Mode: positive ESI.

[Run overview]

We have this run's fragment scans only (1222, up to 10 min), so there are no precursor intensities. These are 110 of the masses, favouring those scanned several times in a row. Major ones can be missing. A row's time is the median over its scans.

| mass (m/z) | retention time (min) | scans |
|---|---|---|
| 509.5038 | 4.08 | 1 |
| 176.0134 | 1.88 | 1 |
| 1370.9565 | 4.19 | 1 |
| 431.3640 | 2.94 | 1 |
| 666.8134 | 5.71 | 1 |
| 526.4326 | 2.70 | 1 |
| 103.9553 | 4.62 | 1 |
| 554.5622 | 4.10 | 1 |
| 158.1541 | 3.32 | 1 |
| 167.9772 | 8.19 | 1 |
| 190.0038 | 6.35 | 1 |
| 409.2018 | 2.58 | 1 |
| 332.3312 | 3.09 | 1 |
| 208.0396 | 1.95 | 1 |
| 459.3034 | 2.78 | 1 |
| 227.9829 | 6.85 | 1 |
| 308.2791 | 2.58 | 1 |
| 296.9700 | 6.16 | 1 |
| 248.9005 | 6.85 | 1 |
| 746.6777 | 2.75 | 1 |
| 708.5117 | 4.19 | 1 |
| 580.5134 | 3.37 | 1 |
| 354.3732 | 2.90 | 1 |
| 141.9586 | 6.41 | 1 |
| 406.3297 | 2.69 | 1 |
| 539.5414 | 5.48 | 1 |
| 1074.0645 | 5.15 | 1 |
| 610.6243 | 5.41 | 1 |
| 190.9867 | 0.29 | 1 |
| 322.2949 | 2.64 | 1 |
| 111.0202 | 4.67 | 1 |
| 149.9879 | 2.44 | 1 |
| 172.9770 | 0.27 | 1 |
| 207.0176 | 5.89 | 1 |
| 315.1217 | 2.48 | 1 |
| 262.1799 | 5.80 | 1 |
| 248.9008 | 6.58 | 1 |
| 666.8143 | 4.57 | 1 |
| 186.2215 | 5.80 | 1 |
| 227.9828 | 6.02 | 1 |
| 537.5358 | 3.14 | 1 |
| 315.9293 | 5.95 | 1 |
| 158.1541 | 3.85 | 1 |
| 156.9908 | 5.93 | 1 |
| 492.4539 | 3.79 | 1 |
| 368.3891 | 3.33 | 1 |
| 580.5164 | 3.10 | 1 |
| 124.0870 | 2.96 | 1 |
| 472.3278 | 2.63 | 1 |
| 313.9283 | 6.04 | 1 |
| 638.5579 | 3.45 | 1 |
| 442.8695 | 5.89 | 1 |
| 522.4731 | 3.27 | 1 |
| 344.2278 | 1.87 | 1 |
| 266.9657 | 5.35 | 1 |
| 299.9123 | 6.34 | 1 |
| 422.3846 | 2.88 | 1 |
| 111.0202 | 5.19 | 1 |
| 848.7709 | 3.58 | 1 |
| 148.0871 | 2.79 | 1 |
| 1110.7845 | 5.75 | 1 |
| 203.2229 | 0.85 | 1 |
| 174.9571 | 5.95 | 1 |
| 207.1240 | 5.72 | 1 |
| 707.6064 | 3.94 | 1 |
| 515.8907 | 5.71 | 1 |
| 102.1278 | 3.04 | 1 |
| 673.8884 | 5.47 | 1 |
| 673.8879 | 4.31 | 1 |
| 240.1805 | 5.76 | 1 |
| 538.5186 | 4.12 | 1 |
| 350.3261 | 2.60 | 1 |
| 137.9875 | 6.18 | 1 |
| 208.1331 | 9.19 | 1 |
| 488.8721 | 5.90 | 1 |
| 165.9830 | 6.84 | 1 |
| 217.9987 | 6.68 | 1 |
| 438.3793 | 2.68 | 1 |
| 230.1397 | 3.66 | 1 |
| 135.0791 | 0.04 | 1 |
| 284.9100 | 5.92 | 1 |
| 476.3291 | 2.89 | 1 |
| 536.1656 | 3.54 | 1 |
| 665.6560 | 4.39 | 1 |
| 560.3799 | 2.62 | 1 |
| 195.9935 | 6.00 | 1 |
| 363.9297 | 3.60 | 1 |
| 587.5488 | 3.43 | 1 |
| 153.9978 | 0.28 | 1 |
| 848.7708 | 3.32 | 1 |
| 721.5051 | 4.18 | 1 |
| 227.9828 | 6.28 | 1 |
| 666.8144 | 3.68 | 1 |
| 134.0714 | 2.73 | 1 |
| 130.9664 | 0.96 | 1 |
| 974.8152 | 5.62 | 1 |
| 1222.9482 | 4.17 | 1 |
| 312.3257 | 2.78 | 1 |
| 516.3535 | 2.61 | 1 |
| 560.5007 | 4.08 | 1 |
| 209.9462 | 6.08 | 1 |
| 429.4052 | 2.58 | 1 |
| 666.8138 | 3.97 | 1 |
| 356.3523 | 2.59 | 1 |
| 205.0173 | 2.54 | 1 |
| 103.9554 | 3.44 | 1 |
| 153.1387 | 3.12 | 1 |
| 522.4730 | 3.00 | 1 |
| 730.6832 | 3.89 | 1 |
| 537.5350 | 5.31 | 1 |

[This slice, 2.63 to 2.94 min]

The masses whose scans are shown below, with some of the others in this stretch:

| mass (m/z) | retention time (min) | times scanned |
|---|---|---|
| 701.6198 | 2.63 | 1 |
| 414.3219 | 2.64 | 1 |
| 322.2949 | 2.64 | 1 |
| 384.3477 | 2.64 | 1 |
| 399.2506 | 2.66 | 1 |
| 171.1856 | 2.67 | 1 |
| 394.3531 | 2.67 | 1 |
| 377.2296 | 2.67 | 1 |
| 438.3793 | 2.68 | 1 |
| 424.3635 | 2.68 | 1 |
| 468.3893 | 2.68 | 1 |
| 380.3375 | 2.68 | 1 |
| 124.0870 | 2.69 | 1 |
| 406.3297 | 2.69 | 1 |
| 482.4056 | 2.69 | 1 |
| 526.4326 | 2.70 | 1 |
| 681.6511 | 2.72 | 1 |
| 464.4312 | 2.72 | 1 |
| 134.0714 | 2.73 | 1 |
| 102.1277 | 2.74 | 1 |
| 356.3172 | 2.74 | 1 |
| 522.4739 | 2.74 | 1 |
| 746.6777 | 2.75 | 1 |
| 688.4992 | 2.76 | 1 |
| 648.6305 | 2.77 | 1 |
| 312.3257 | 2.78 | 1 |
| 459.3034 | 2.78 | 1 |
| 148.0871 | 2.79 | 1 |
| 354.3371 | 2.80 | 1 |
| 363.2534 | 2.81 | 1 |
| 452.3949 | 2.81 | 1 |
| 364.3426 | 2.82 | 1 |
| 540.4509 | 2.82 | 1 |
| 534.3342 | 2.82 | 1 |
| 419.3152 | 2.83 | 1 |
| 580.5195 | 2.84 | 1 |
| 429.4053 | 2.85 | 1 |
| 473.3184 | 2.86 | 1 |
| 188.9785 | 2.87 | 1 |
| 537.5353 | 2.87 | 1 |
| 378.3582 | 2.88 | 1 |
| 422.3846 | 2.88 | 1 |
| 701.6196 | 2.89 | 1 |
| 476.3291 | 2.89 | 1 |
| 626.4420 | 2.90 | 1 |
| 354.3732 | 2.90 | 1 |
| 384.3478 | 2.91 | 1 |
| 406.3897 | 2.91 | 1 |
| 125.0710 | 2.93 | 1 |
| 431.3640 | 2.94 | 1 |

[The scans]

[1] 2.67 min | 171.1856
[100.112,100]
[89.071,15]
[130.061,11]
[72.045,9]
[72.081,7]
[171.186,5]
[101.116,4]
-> Ion C10H23N2+, likely [M+H]+ of C10H22N2; structure open. Estimated probability 0.90.
Peak assignments: 72.081 C4H10N+ loss of C6H13N; 100.112 C6H14N+ loss of C4H9N; 171.186 C10H23N2+ (precursor)

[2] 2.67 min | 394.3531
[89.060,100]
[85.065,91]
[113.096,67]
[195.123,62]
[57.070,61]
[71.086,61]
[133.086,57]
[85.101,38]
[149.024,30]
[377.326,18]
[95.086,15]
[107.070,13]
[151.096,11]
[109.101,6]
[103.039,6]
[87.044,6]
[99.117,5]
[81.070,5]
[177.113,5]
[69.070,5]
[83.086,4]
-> Ion C21H48NO5+, likely [M+NH4]+ of C21H44O5; structure open. Estimated probability 0.94. Class: Organooxygen compounds.
Peak assignments: 57.070 C4H9+; 69.070 C5H9+; 71.086 C5H11+; 81.070 C6H9+; 83.086 C6H11+; 85.065 C5H9O+; 85.101 C6H13+; 87.044 C4H7O2+; 95.086 C7H11+; 99.117 C7H15+; 103.039 C4H7O3+; 107.070 C4H11O3+; 109.101 C8H13+; 113.096 C7H13O+; 151.096 C6H15O4+; 195.123 C8H19O5+; 377.326 C21H45O5+ loss of NH3

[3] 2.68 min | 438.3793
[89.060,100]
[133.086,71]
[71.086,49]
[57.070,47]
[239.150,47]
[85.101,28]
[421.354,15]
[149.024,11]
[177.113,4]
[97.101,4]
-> Ion C23H52NO6+, likely [M+NH4]+ of C23H48O6; structure open. Estimated probability 0.98. Class: Organooxygen compounds.
Peak assignments: 57.070 C4H9+; 71.086 C5H11+; 85.101 C6H13+; 97.101 C7H13+; 239.150 C10H23O6+; 421.354 C23H49O6+ loss of NH3

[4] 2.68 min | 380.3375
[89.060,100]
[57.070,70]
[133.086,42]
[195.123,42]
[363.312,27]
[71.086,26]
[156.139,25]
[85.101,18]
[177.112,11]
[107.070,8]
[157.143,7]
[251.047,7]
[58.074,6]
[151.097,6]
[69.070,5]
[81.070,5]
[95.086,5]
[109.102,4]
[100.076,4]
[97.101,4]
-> The ion is C20H46NO5+. Estimated probability 1.00. Class: Organooxygen compounds.
Peak assignments: 57.070 C4H9+; 69.070 C5H9+; 71.086 C5H11+; 81.070 C6H9+; 85.101 C6H13+; 95.086 C7H11+; 97.101 C7H13+; 107.070 C4H11O3+; 109.102 C8H13+; 151.097 C6H15O4+; 156.139 C9H18NO+; 195.123 C8H19O5+; 363.312 C20H43O5+ loss of NH3

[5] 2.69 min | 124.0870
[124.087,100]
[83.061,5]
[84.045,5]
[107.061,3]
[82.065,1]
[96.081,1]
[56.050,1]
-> The ion is C6H10N3+. Estimated probability 1.00. Class: Diazines.
Peak assignments: 56.050 C3H6N+ loss of C3H4N2; 82.065 C5H8N+ loss of CH2N2; 83.061 C4H7N2+ loss of C2H3N; 107.061 C6H7N2+ loss of NH3; 124.087 C6H10N3+ (precursor)

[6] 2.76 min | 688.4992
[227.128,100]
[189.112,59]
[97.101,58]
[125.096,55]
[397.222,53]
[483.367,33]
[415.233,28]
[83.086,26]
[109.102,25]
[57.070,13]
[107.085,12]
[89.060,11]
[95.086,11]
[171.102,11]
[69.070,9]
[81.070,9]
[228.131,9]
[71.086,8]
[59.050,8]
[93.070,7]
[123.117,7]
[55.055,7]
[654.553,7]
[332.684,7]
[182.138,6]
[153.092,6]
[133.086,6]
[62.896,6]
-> Tentative composition C37H70NO10+.
Peak assignments: 55.055 C4H7+; 57.070 C4H9+; 59.050 C3H7O+; 69.070 C5H9+; 71.086 C5H11+; 81.070 C6H9+; 83.086 C6H11+; 93.070 C7H9+; 95.086 C7H11+; 97.101 C7H13+; 107.085 C8H11+; 109.102 C8H13+; 123.117 C9H15+; 125.096 C8H13O+; 153.092 C9H13O2+; 171.102 C9H15O3+; 189.112 C9H17O4+; 227.128 C12H19O4+; 415.233 C21H35O8+; 483.367 C28H51O6+

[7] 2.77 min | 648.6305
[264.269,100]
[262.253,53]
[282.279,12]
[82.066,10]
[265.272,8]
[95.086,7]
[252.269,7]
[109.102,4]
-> Fragments are those of a ceramide. Mass fits Cer 42:2;O2, C42H81NO3, as [M+H]+. Sum composition; the individual chains are not resolved.
Peak assignments: 82.066 C5H8N+; 95.086 C7H11+; 109.102 C8H13+; 252.269 C17H34N+; 262.253 C18H32N+; 264.269 C18H34N+; 282.279 C18H36NO+

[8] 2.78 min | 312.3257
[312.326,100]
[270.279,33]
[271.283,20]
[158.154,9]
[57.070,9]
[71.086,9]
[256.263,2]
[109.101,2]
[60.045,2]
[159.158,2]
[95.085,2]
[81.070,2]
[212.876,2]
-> Ion C20H42NO+, likely [M+H]+ of C20H41NO; structure open. Estimated probability 0.96.
Peak assignments: 57.070 C4H9+; 60.045 C2H6NO+; 71.086 C5H11+; 81.070 C6H9+; 95.085 C7H11+; 109.101 C8H13+; 158.154 C9H20NO+; 256.263 C16H34NO+ loss of C4H8; 270.279 C17H36NO+ loss of C3H6; 312.326 C20H42NO+ (precursor)

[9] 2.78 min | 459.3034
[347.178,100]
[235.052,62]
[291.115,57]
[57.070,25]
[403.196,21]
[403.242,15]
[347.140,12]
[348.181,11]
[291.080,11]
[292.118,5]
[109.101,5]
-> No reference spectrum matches. Formula: undetermined. Precursor loses C4H8 to 403.242.

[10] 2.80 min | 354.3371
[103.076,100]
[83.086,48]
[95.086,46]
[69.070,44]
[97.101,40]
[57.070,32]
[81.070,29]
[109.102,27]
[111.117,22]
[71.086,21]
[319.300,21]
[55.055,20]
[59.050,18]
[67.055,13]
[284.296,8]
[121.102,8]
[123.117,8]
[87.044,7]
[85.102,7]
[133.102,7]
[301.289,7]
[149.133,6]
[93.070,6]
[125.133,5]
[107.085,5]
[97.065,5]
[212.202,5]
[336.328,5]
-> The ion is C22H44NO2+. Estimated probability 0.99.
Peak assignments: 55.055 C4H7+; 57.070 C4H9+; 59.050 C3H7O+; 67.055 C5H7+; 69.070 C5H9+; 71.086 C5H11+; 81.070 C6H9+; 83.086 C6H11+; 85.102 C6H13+; 87.044 C4H7O2+; 93.070 C7H9+; 95.086 C7H11+; 97.065 C6H9O+; 97.101 C7H13+; 103.076 C5H11O2+; 107.085 C8H11+; 109.102 C8H13+; 111.117 C8H15+; 121.102 C9H13+; 123.117 C9H15+; 125.133 C9H17+; 133.102 C10H13+; 149.133 C11H17+; 284.296 C18H38NO+ loss of C4H6O; 301.289 C22H37+ loss of 2 H2O + NH3; 319.300 C22H39O+ loss of H2O + NH3; 336.328 C22H42NO+ loss of H2O

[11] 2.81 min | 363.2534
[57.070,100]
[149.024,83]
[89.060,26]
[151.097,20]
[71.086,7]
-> Ion C22H35O4+, likely [M+H]+ of C22H34O4; structure open. Estimated probability 0.98. Class: Benzene and substituted derivatives.
Peak assignments: 57.070 C4H9+; 71.086 C5H11+; 149.024 C8H5O3+; 151.097 C6H15O4+
Structure candidates for C22H34O4 [M+H]+, most likely first: Diisoheptyl phthalate, CC(C)CCCCOC(=O)c1ccccc1C(=O)OCCCCC(C)C 25%; Diheptyl phthalate, CCCCCCCOC(=O)c1ccccc1C(=O)OCCCCCCC 10%; bis(2-ethylpentyl) benzene-1,2-dicarboxylate, CCCC(CC)COC(=O)c1ccccc1C(=O)OCC(CC)CCC 3%; bis(2,4-dimethylpentan-3-yl) benzene-1,2-dicarboxylate, CC(C)C(OC(=O)c1ccccc1C(=O)OC(C(C)C)C(C)C)C(C)C 3%; bis(3-ethylpentan-3-yl) benzene-1,2-dicarboxylate, CCC(CC)(CC)OC(=O)c1ccccc1C(=O)OC(CC)(CC)CC 3%; none of these 56%

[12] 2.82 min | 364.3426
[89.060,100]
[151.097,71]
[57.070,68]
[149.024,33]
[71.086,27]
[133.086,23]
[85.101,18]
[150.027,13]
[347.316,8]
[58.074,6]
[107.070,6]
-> Tentatively 2-[2-(2-tetradecoxyethoxy)ethoxy]ethanol, CCCCCCCCCCCCCCOCCOCCOCCO or a related isomer (C20H42O4, [M+NH4]+). Estimated probability 0.64. Class: Organooxygen compounds. This scan alone may not settle the call.
Peak assignments: 57.070 C4H9+; 71.086 C5H11+; 85.101 C6H13+; 107.070 C4H11O3+; 151.097 C6H15O4+; 347.316 C20H43O4+ loss of NH3

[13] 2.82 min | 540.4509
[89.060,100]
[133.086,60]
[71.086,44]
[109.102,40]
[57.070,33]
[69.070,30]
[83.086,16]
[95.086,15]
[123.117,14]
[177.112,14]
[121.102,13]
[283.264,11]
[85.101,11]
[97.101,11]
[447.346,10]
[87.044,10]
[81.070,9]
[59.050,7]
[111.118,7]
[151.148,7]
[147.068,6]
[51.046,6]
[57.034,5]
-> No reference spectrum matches. Formula: undetermined.

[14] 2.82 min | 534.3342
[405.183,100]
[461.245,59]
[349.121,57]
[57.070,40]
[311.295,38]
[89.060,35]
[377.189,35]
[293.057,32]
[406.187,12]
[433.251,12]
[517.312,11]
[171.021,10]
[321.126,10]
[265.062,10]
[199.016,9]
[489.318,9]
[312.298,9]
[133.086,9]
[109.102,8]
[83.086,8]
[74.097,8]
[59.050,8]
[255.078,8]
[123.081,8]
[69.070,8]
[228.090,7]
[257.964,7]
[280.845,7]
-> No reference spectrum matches. Ranked ion formulas (unconfirmed): C30H49NO5P+, score 0.22.

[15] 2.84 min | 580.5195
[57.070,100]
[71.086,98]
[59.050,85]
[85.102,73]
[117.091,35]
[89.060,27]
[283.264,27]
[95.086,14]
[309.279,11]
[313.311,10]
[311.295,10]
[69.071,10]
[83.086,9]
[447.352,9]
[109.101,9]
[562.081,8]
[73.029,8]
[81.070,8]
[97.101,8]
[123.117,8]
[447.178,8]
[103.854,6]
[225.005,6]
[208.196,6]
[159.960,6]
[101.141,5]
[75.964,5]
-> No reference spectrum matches. Formula: undetermined.

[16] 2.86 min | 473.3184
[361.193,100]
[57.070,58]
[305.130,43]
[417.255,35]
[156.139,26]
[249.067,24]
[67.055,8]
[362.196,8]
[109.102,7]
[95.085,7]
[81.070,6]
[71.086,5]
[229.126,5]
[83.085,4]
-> Ion C29H46O3P+, likely [M+H]+ of C29H45O3P; structure open. Estimated probability 0.88. Class: Benzene and substituted derivatives.
Peak assignments: 57.070 C4H9+; 67.055 C5H7+; 71.086 C5H11+; 81.070 C6H9+; 83.085 C6H11+; 95.085 C7H11+; 109.102 C8H13+; 249.067 C13H14O3P+; 305.130 C17H22O3P+; 361.193 C21H30O3P+; 417.255 C25H38O3P+ loss of C4H8
Structure candidates for C29H45O3P [M+H]+, most likely first: CC(C)(C)c1ccc(OP(C)(=O)Oc2ccc(C(C)(C)C)cc2C(C)(C)C)c(C(C)(C)C)c1 25%; bis(2,4-ditert-butylphenyl) methyl phosphite, COP(Oc1ccc(C(C)(C)C)cc1C(C)(C)C)Oc1ccc(C(C)(C)C)cc1C(C)(C)C 14%; Cc1cc(C(C)(C)C)c(OP(O)Oc2ccc(C(C)(C)C)cc2C(C)(C)C)c(C(C)(C)C)c1 11%; none of these 50%

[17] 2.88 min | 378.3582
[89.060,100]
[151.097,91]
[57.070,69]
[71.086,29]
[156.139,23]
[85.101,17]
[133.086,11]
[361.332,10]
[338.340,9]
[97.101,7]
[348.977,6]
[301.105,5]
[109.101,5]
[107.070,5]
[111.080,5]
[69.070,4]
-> The ion is C21H48NO4+. Estimated probability 0.99. Class: Organooxygen compounds.
Peak assignments: 57.070 C4H9+; 69.070 C5H9+; 71.086 C5H11+; 85.101 C6H13+; 97.101 C7H13+; 107.070 C4H11O3+; 109.101 C8H13+; 111.080 C7H11O+; 151.097 C6H15O4+; 156.139 C9H18NO+; 361.332 C21H45O4+ loss of NH3

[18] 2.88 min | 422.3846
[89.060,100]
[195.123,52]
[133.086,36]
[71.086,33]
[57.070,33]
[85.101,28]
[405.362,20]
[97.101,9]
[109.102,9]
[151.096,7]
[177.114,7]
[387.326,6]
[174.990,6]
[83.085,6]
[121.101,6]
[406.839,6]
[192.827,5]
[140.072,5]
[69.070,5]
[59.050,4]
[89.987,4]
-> Ion C23H52NO5+, likely [M+NH4]+ of C23H48O5; structure open. Estimated probability 0.96. Class: Organooxygen compounds.
Peak assignments: 57.070 C4H9+; 59.050 C3H7O+; 69.070 C5H9+; 71.086 C5H11+; 83.085 C6H11+; 85.101 C6H13+; 97.101 C7H13+; 109.102 C8H13+; 121.101 C9H13+; 151.096 C6H15O4+; 195.123 C8H19O5+
Structure candidates for C23H48O5 [M+NH4]+, most likely first: 2-[2-[2-(2-pentadecoxyethoxy)ethoxy]ethoxy]ethanol, CCCCCCCCCCCCCCCOCCOCCOCCOCCO 54%; none of these 46%

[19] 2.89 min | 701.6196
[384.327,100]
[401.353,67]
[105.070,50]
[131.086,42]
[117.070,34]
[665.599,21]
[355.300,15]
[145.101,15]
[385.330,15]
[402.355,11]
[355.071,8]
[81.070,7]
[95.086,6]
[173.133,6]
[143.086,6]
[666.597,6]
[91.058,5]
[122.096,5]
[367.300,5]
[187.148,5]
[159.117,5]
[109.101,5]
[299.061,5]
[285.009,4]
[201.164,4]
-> Tentative composition C44H81N2O4+. Estimated probability 0.67. Class: Fatty Acyls.
Peak assignments: 81.070 C6H9+; 95.086 C7H11+; 105.070 C8H9+; 109.101 C8H13+; 117.070 C9H9+; 122.096 C8H12N+; 131.086 C10H11+; 143.086 C11H11+; 145.101 C11H13+; 159.117 C12H15+; 173.133 C13H17+; 187.148 C14H19+; 201.164 C15H21+; 355.300 C25H39O+; 367.300 C26H39O+; 384.327 C26H42NO+; 401.353 C26H45N2O+; 665.599 C44H77N2O2+ loss of 2 H2O
Structure candidates for C44H80N2O4 [M+H]+, most likely first: CCCCCCC(O)CCCCCCCCCCC(=O)NCc1cccc(CNC(=O)CCCCCCCCCCC(O)CCCCCC)c1 32%; none of these 68%

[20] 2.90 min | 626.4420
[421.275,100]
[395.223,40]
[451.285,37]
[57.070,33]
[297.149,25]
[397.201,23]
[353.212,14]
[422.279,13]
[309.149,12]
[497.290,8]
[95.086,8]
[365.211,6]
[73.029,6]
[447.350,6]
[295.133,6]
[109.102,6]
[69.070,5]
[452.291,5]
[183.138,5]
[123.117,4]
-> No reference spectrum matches. Ranked ion formulas (unconfirmed): C38H60NO6+, score 0.80. Assuming C38H60NO6+: fragments: 497.290 C30H41O6+, 451.285 C29H39O4+, 421.275 C28H37O3+, 397.201 C24H29O5+, 395.223 C25H31O4+, 365.211 C24H29O3+, 353.212 C23H29O3+, 309.149 C20H21O3+, 297.149 C19H21O3+, 295.133 C19H19O3+, 183.138 C11H19O2+, 123.117 C9H15+, 109.102 C8H13+, 95.086 C7H11+, 73.029 C3H5O2+, 69.070 C5H9+, 57.070 C4H9+.

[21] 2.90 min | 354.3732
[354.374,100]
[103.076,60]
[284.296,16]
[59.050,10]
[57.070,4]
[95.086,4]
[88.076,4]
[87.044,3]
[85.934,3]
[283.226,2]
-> The ion is C23H48NO+.

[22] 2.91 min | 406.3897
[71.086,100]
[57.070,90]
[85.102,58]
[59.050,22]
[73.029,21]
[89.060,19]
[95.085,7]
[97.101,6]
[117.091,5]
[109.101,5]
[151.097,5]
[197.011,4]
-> Ion C23H52NO4+, likely [M+NH4]+ of C23H48O4; structure open. Estimated probability 0.94.
Peak assignments: 57.070 C4H9+; 59.050 C3H7O+; 71.086 C5H11+; 73.029 C3H5O2+; 85.102 C6H13+; 95.085 C7H11+; 97.101 C7H13+; 109.101 C8H13+; 117.091 C6H13O2+; 151.097 C6H15O4+
Structure candidates for C23H48O4 [M+NH4]+, most likely first: CCCCCCCCCCCCCCOCC(C)OCC(C)OCC(C)O 48%; 2-[2-(2-tetradecoxypropoxy)propoxy]propan-1-ol, CCCCCCCCCCCCCCOC(C)COC(C)COC(C)CO 4%; none of these 48%

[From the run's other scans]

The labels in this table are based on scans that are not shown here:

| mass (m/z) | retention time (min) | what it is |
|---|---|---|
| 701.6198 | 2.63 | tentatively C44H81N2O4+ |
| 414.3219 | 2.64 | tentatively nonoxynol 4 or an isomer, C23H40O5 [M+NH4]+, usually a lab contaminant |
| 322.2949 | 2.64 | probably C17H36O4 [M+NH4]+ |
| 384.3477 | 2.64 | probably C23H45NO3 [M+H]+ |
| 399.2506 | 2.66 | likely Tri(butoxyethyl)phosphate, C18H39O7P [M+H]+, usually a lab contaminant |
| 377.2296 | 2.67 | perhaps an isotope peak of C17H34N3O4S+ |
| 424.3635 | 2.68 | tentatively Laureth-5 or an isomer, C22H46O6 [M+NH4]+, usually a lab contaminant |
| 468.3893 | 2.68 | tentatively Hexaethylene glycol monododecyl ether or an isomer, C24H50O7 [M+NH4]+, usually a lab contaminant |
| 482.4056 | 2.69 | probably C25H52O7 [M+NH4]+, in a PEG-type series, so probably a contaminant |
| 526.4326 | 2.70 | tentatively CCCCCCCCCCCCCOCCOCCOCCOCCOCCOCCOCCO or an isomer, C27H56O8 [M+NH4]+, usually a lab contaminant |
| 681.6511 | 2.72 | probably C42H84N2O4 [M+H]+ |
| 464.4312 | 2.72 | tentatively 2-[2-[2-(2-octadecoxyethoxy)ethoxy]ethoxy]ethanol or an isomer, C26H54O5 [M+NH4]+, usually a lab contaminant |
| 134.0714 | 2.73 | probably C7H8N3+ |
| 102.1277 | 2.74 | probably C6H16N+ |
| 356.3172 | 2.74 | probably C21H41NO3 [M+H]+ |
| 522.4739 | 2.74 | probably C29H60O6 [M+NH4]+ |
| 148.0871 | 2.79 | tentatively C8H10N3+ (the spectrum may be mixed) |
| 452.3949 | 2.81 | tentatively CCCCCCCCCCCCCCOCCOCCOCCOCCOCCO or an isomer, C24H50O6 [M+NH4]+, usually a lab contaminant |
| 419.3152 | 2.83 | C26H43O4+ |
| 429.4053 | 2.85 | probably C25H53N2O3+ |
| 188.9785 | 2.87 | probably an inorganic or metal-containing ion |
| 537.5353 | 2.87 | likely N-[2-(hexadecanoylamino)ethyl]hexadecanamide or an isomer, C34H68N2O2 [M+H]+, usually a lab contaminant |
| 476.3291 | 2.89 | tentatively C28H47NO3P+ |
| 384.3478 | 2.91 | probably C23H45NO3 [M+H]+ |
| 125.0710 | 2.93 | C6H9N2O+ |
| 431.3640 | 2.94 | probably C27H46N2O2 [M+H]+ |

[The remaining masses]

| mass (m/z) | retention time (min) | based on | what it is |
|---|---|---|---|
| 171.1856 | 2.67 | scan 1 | probably C10H22N2 [M+H]+ |
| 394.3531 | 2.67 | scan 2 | probably C21H44O5 [M+NH4]+, in a PEG-type series, so probably a contaminant |
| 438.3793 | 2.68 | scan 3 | probably C23H48O6 [M+NH4]+, in a PEG-type series, so probably a contaminant |
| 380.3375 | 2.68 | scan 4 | C20H46NO5+ |
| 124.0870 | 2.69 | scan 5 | C6H10N3+ |
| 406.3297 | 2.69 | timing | probably [M+Na]+ of the molecule that gives 384.3477 (C23H45NO3) |
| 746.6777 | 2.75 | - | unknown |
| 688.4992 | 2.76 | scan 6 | tentatively C37H70NO10+ |
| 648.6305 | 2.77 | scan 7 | Cer 42:2;O2, C42H81NO3 [M+H]+ |
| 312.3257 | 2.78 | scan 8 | probably C20H41NO [M+H]+ |
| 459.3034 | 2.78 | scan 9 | unknown |
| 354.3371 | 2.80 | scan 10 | C22H44NO2+ |
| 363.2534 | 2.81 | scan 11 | probably C22H34O4 [M+H]+ |
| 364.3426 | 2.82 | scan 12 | tentatively 2-[2-(2-tetradecoxyethoxy)ethoxy]ethanol or an isomer, C20H42O4 [M+NH4]+, usually a lab contaminant |
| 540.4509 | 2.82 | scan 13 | unknown |
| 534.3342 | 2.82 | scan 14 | unknown |
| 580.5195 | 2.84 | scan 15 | unknown |
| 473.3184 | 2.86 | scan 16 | probably C29H45O3P [M+H]+ |
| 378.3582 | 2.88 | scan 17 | C21H48NO4+ |
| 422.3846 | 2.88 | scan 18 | probably C23H48O5 [M+NH4]+ |
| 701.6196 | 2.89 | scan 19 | tentatively C44H81N2O4+ |
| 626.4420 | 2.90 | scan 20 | unknown |
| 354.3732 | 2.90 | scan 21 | probably C23H48NO+ |
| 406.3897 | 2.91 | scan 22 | probably C23H48O4 [M+NH4]+ |

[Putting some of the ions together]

- At 2.64 min, 2 masses probably come from one molecule, C23H45NO3: 384.3477 [M+H]+ and 406.3297 [M+Na]+.